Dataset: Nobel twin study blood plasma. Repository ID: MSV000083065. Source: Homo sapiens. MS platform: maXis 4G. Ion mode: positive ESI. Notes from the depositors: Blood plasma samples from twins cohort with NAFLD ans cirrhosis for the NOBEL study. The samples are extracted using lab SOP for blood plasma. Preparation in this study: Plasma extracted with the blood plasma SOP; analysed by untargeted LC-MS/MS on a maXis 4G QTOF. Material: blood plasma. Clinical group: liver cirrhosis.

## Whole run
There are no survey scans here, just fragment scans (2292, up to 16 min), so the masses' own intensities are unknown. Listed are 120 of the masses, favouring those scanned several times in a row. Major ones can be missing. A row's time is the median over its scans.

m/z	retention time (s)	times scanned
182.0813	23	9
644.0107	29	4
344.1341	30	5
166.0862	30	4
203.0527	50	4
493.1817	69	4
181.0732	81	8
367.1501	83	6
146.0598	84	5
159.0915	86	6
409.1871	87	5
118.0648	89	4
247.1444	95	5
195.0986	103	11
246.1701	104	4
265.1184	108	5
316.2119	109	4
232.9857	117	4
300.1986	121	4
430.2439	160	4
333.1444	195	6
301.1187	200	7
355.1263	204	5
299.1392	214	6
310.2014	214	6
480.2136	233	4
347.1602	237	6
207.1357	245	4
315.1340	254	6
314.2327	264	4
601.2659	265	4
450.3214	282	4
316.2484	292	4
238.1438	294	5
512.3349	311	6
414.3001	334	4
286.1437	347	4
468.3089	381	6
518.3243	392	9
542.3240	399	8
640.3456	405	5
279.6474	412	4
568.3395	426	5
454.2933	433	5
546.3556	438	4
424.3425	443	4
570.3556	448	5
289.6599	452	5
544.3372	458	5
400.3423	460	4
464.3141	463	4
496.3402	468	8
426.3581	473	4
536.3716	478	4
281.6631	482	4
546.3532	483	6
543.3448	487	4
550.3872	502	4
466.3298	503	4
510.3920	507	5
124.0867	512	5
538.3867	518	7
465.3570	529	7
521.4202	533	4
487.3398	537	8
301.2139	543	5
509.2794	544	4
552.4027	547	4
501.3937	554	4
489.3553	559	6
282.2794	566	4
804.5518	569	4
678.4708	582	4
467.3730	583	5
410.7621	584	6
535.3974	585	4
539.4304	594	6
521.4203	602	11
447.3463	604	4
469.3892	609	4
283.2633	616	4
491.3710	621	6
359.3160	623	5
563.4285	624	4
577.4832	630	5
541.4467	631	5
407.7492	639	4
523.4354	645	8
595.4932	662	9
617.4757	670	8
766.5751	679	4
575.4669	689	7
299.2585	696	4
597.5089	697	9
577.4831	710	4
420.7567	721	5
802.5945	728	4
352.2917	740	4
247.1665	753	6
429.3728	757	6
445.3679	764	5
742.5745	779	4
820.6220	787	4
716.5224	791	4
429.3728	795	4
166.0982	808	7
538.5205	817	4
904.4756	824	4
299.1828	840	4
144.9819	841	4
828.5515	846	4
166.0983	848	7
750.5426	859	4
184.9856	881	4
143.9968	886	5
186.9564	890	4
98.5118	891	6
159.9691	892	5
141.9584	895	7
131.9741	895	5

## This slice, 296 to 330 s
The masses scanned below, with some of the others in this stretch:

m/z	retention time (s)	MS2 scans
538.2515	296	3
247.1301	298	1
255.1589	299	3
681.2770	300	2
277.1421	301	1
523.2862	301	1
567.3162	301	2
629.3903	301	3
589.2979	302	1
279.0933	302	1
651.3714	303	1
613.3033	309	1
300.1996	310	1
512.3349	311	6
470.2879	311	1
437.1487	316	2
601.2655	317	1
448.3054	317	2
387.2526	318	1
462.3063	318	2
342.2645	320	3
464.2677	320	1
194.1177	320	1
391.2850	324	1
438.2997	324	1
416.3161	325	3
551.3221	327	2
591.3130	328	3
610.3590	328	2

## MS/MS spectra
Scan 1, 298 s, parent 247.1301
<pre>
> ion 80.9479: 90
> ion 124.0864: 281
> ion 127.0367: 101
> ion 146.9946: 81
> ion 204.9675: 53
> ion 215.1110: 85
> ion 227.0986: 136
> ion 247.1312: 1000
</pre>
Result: Tentative composition C13H20NaO3+. Another ion of the same compound would help confirm this.

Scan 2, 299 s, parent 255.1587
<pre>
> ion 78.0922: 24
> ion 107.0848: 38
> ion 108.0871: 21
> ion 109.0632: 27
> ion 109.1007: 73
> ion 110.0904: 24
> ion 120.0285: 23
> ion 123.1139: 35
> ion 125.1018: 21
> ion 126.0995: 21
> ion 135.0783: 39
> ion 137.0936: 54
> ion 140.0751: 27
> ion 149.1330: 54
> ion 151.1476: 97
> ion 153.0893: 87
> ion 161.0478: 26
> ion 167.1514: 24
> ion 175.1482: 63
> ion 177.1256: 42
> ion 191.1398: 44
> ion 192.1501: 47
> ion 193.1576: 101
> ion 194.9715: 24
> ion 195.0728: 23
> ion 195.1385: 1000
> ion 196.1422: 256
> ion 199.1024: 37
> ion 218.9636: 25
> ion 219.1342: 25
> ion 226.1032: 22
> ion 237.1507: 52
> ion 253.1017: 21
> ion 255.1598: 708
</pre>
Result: C14H23O4+; most likely C14H22O4 as [M+H]+. No structure assigned.
Peak assignments: 109.1007 = C8H13+ | 149.1330 = C11H17+ | 151.1476 = C11H19+ | 175.1482 = C13H19+ (loss of CH4O4) | 193.1576 = C13H21O+ (loss of CH2O3) | 195.1385 = C12H19O2+ (loss of C2H4O2) | 255.1598 = C14H23O4+ precursor

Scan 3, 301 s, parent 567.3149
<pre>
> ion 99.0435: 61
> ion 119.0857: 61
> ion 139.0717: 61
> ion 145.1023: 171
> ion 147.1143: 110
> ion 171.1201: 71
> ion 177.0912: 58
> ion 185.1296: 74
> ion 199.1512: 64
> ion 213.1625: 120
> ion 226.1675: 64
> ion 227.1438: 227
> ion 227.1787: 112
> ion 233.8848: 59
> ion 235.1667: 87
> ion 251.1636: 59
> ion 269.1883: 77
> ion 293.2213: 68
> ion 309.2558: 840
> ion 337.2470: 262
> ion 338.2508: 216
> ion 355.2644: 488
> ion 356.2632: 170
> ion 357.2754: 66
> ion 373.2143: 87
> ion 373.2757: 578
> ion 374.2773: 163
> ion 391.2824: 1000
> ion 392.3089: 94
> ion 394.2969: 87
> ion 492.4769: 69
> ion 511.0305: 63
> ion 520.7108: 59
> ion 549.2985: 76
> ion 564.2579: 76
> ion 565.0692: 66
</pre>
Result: The ion is C30H47O10+. A better scan would help confirm this.

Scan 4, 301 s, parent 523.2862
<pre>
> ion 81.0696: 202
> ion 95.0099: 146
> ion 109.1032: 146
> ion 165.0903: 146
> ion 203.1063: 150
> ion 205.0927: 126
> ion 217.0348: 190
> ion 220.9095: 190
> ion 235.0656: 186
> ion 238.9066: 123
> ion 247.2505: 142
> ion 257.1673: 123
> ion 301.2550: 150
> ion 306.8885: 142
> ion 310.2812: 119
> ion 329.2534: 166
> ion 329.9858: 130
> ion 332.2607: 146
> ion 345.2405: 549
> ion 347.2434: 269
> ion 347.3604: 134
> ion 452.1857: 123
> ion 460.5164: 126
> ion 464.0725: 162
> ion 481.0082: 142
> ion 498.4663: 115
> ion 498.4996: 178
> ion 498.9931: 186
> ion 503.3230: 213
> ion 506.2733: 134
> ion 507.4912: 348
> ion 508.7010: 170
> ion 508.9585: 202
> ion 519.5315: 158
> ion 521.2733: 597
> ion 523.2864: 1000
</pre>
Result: Tentative composition C26H44NaO9+. A better scan would help confirm this.

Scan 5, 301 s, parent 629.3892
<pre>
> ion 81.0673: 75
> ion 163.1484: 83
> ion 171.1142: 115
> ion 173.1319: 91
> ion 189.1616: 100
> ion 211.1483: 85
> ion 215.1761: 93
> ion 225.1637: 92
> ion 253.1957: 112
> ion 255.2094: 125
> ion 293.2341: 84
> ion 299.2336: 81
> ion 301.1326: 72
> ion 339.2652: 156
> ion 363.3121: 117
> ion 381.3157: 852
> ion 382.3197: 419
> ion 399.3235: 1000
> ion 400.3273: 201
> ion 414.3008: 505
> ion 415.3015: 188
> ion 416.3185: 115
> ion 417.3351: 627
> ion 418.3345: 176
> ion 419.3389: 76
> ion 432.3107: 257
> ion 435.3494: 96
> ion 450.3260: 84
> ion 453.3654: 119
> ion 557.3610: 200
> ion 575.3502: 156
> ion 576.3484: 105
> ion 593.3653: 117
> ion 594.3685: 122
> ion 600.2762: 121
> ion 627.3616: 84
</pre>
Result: Tentative composition C33H57O11+. A better scan would help confirm this.

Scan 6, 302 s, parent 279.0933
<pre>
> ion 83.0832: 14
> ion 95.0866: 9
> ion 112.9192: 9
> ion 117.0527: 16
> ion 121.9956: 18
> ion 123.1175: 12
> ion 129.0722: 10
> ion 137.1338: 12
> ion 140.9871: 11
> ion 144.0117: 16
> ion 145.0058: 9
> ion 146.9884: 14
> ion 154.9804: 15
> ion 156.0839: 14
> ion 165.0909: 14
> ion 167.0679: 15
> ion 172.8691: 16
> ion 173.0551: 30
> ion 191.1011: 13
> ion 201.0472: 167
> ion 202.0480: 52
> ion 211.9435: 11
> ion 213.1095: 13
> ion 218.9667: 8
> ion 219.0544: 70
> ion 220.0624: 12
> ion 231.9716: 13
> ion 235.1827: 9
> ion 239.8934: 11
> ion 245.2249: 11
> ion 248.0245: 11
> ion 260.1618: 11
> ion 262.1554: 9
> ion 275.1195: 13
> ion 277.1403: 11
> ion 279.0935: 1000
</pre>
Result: The ion is C18H16OP+.

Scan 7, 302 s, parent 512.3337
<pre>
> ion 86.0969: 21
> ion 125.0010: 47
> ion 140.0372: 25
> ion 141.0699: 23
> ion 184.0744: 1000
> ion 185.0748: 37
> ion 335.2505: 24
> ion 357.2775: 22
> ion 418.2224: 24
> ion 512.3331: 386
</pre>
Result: Tentative composition C24H51NO8P+. A better scan would help confirm this.

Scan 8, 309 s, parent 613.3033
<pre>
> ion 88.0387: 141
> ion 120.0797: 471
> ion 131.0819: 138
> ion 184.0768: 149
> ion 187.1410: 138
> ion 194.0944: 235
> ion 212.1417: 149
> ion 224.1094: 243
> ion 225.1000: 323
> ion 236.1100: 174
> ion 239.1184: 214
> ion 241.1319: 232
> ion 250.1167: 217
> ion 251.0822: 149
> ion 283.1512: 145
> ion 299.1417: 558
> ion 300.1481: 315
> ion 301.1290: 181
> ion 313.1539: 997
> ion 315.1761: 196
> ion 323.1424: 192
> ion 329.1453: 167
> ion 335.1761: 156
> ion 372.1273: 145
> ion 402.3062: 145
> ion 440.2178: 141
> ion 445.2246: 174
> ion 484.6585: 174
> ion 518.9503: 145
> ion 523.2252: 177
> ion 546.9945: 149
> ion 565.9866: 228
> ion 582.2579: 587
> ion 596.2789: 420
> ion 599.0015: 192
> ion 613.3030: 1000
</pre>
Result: Tentative composition C35H41N4O6+. Likely class: Tetrapyrroles and derivatives.
Chance of each structure for C35H40N4O6 [M+H]+: C=CC1=C(C)C(=Cc2[nH]c(Cc3[nH]c(C=C4NC(=O)C(C)=C4C=C)c(C)c3CCC(=O)OC)c(CCC(=O)OC)c2C)NC1=O (0.14) | C=C=c1c(C)c(O)[nH]c1=Cc1[nH]c(Cc2[nH]c(C=c3[nH]c(O)c(C)c3=C=C)c(C)c2CC(C)C(=O)O)c(CC(C)C(=O)O)c1C (0.07) | not listed (0.79)
Peak assignments: 88.0387 = C3H6NO2+ | 120.0797 = C8H10N+ | 131.0819 = C5H11N2O2+ | 194.0944 = C11H14O3+• | 225.1000 = C11H15NO4+• | 239.1184 = C15H15N2O+ | 251.0822 = C15H11N2O2+ | 283.1512 = C13H21N3O4+• | 300.1481 = C20H18N3+ | 301.1290 = C15H17N4O3+ | 313.1539 = C18H21N2O3+ | 323.1424 = C24H19O+ | 329.1453 = C13H21N4O6+ | 335.1761 = C21H23N2O2+ | 440.2178 = C24H30N3O5+ | 523.2252 = C35H29N3O2+• | 582.2579 = C34H36N3O6+ (loss of CH5N) | 613.3030 = C35H41N4O6+ precursor

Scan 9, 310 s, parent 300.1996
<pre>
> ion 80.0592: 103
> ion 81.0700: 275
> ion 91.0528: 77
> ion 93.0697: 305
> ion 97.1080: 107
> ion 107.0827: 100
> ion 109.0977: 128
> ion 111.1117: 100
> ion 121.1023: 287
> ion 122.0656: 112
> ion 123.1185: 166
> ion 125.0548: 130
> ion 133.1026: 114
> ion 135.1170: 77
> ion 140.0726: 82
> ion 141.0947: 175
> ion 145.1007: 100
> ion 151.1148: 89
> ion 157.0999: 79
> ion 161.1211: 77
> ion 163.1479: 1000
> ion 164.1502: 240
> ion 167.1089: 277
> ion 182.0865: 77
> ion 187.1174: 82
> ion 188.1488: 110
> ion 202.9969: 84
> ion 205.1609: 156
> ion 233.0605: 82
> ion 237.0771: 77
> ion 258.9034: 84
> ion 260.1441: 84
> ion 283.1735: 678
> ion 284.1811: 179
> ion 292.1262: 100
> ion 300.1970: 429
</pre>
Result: Tentative composition C16H30NO2S+.

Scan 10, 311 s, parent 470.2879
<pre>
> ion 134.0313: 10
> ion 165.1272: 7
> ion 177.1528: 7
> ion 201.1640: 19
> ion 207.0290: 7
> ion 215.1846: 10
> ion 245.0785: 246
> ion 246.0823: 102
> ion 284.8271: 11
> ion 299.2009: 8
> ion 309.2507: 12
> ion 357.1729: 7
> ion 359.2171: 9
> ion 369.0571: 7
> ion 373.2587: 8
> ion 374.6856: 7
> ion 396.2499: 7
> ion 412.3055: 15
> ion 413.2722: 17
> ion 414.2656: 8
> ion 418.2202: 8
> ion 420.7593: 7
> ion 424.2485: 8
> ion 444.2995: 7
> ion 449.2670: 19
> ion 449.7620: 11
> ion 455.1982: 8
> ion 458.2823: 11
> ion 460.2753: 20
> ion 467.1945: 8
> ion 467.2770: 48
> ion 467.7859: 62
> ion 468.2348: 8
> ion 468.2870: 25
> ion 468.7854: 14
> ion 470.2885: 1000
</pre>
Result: Tentative composition C26H41NNaO5+. Another ion of the same compound would help confirm this.
Peak assignments: 201.1640 = C15H21+ | 245.0785 = C12H14NaO4+

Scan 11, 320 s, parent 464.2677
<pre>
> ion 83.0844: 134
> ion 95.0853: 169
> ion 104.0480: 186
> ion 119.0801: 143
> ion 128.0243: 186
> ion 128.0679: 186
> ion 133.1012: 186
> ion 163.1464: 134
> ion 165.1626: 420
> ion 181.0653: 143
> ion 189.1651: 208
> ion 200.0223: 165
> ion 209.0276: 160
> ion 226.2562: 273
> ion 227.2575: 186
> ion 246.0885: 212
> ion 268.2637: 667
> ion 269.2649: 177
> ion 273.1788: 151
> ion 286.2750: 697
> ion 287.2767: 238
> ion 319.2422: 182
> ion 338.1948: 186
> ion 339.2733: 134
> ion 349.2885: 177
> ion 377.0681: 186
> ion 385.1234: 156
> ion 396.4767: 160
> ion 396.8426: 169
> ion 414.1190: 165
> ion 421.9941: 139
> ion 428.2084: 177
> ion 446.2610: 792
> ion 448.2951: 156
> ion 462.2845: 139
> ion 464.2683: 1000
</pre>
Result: By mass alone: 133.1012 C10H13+, 95.0853 C7H11+.

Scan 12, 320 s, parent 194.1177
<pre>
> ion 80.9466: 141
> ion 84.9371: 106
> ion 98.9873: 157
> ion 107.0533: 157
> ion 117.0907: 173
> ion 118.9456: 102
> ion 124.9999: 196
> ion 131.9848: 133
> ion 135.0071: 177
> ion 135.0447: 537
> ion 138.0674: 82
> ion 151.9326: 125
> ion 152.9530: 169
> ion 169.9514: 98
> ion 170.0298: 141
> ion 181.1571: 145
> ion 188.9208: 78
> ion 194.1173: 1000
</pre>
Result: The ion is C11H16NO2+.

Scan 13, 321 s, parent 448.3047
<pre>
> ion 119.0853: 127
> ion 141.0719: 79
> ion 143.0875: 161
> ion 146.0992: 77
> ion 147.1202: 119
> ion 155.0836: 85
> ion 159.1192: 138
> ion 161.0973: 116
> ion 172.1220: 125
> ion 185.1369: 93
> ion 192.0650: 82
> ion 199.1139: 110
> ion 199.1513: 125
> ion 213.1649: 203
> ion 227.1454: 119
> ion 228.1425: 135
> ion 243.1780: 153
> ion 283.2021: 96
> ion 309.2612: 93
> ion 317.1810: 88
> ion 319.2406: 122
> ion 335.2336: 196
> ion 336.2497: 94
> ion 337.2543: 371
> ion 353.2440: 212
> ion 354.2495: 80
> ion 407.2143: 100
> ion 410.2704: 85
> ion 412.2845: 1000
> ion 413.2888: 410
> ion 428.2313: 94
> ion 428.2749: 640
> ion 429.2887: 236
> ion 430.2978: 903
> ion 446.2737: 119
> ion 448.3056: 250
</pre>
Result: Tentative composition C26H42NO5+.

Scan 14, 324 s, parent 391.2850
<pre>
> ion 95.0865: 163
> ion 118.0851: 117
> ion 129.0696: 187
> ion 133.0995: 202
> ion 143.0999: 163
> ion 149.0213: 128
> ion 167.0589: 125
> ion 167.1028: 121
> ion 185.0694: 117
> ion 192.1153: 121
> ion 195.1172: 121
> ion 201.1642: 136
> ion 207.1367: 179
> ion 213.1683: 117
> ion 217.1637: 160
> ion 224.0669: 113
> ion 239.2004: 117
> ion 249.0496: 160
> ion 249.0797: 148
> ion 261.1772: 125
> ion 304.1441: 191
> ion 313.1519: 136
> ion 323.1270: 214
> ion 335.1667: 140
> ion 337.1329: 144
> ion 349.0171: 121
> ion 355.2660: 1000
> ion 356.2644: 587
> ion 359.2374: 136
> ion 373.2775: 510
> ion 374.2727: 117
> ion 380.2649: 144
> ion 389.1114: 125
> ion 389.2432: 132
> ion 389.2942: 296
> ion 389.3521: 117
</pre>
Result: Tentative composition C24H39O4+. Some main peaks are unassigned, so the spectrum may be mixed.

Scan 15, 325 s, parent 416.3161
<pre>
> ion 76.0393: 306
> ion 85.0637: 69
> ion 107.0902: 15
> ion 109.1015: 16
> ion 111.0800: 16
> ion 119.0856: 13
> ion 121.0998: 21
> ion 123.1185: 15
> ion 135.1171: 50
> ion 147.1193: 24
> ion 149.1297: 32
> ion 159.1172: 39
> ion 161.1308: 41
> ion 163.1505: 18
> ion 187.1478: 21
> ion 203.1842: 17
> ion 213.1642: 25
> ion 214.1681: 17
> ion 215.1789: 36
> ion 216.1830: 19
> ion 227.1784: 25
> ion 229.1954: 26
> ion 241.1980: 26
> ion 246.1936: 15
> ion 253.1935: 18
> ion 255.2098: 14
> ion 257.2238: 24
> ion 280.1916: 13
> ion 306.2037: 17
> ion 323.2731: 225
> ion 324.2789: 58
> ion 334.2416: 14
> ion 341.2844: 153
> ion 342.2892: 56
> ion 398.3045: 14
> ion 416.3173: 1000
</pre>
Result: The ion is C26H42NO3+. Likely class: Steroids and steroid derivatives. May be an in-source fragment.
Peak assignments: 76.0393 = C2H6NO2+ | 85.0637 = C5H9O+ | 109.1015 = C8H13+ | 111.0800 = C7H11O+ | 119.0856 = C9H11+ | 135.1171 = C10H15+ | 159.1172 = C12H15+ | 187.1478 = C14H19+ | 213.1642 = C16H21+ | 215.1789 = C16H23+ | 227.1784 = C17H23+ | 229.1954 = C17H25+ | 255.2098 = C19H27+ | 323.2731 = C24H35+ (loss of C2H7NO3) | 341.2844 = C24H37O+ (loss of C2H5NO2) | 398.3045 = C26H40NO2+ (loss of H2O) | 416.3173 = C26H42NO3+ precursor

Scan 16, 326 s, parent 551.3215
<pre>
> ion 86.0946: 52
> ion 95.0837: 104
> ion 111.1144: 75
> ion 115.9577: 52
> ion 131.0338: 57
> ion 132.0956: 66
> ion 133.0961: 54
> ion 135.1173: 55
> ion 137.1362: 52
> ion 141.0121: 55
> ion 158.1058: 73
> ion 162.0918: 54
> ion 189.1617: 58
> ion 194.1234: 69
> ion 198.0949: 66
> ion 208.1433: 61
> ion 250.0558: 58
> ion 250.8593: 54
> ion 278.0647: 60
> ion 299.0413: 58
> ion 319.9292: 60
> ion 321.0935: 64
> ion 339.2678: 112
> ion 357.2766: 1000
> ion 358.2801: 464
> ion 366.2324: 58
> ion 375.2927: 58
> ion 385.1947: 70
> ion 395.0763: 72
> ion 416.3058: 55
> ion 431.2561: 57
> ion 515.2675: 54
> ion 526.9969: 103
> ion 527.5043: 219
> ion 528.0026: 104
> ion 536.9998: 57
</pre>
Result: The ion is C30H47O9+.

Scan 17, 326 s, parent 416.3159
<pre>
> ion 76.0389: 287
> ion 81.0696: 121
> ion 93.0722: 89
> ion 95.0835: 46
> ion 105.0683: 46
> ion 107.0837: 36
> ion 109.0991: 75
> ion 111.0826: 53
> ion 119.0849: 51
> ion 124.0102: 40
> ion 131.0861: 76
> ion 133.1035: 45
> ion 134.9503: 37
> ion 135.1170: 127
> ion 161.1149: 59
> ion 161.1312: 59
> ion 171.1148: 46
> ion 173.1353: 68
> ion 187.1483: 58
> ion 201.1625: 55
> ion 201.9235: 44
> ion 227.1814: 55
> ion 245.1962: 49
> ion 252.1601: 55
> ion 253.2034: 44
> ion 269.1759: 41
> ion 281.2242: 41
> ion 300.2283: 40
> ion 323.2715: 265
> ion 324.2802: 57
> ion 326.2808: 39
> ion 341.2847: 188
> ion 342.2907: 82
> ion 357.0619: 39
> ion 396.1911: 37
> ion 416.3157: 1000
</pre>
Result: The ion is C26H42NO3+. May be an in-source fragment.

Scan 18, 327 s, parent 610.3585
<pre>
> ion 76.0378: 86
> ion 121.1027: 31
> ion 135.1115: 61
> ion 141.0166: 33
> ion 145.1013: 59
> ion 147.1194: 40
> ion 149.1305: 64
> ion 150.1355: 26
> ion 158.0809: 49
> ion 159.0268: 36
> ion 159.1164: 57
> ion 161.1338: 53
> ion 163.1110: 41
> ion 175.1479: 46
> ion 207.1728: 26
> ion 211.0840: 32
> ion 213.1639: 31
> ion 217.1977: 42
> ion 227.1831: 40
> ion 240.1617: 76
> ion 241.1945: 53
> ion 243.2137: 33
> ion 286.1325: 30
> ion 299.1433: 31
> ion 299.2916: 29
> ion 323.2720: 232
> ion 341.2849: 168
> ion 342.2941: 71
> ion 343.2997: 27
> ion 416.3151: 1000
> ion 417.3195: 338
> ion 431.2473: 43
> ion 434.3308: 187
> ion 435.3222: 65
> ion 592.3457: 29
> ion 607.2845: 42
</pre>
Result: [M+H]+ of C32H51NO10; a weak lead is CC(CCC(=O)NCC(=O)O)C1CCC2C3CCC4CC(OC5OC(C(=O)O)C(O)C(O)C5O)CCC4(C)C3CCC12C or something close to it. Likely class: Steroids and steroid derivatives.
Chance of each structure for C32H51NO10 [M+H]+: CC(CCC(=O)NCC(=O)O)C1CCC2C3CCC4CC(OC5OC(C(=O)O)C(O)C(O)C5O)CCC4(C)C3CCC12C (0.40) | not listed (0.60)
Peak assignments: 145.1013 = C11H13+ | 158.0809 = C7H12NO3+ | 159.1164 = C12H15+ | 163.1110 = C11H15O+ | 175.1479 = C13H19+ | 241.1945 = C18H25+ | 323.2720 = C24H35+ | 416.3151 = C26H42NO3+

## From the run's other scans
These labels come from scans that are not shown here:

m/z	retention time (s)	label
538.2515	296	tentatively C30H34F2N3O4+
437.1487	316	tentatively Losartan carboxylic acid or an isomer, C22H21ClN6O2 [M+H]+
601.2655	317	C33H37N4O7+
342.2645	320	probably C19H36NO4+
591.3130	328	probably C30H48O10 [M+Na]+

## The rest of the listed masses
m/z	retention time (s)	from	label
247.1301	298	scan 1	tentatively C13H20NaO3+
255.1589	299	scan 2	probably C14H22O4 [M+H]+
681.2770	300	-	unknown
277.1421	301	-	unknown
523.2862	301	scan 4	tentatively C26H44NaO9+
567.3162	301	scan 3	probably C30H47O10+
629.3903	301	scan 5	tentatively C33H57O11+
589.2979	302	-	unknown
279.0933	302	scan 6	probably C18H16OP+
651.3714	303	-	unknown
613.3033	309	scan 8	tentatively C35H41N4O6+
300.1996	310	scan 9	tentatively C16H30NO2S+
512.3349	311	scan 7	tentatively C24H51NO8P+
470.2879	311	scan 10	tentatively C26H41NNaO5+
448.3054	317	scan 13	tentatively C26H42NO5+
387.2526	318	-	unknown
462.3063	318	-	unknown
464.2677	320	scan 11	unknown
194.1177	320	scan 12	probably C11H16NO2+
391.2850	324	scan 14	tentatively C24H39O4+ (the spectrum may be mixed)
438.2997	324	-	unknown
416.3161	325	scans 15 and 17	C26H42NO3+
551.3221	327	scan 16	probably C30H47O9+
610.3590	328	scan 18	tentatively CC(CCC(=O)NCC(=O)O)C1CCC2C3CCC4CC(OC5OC(C(=O)O)C(O)C(O)C5O)CCC4(C)C3CCC12C or an isomer, C32H51NO10 [M+H]+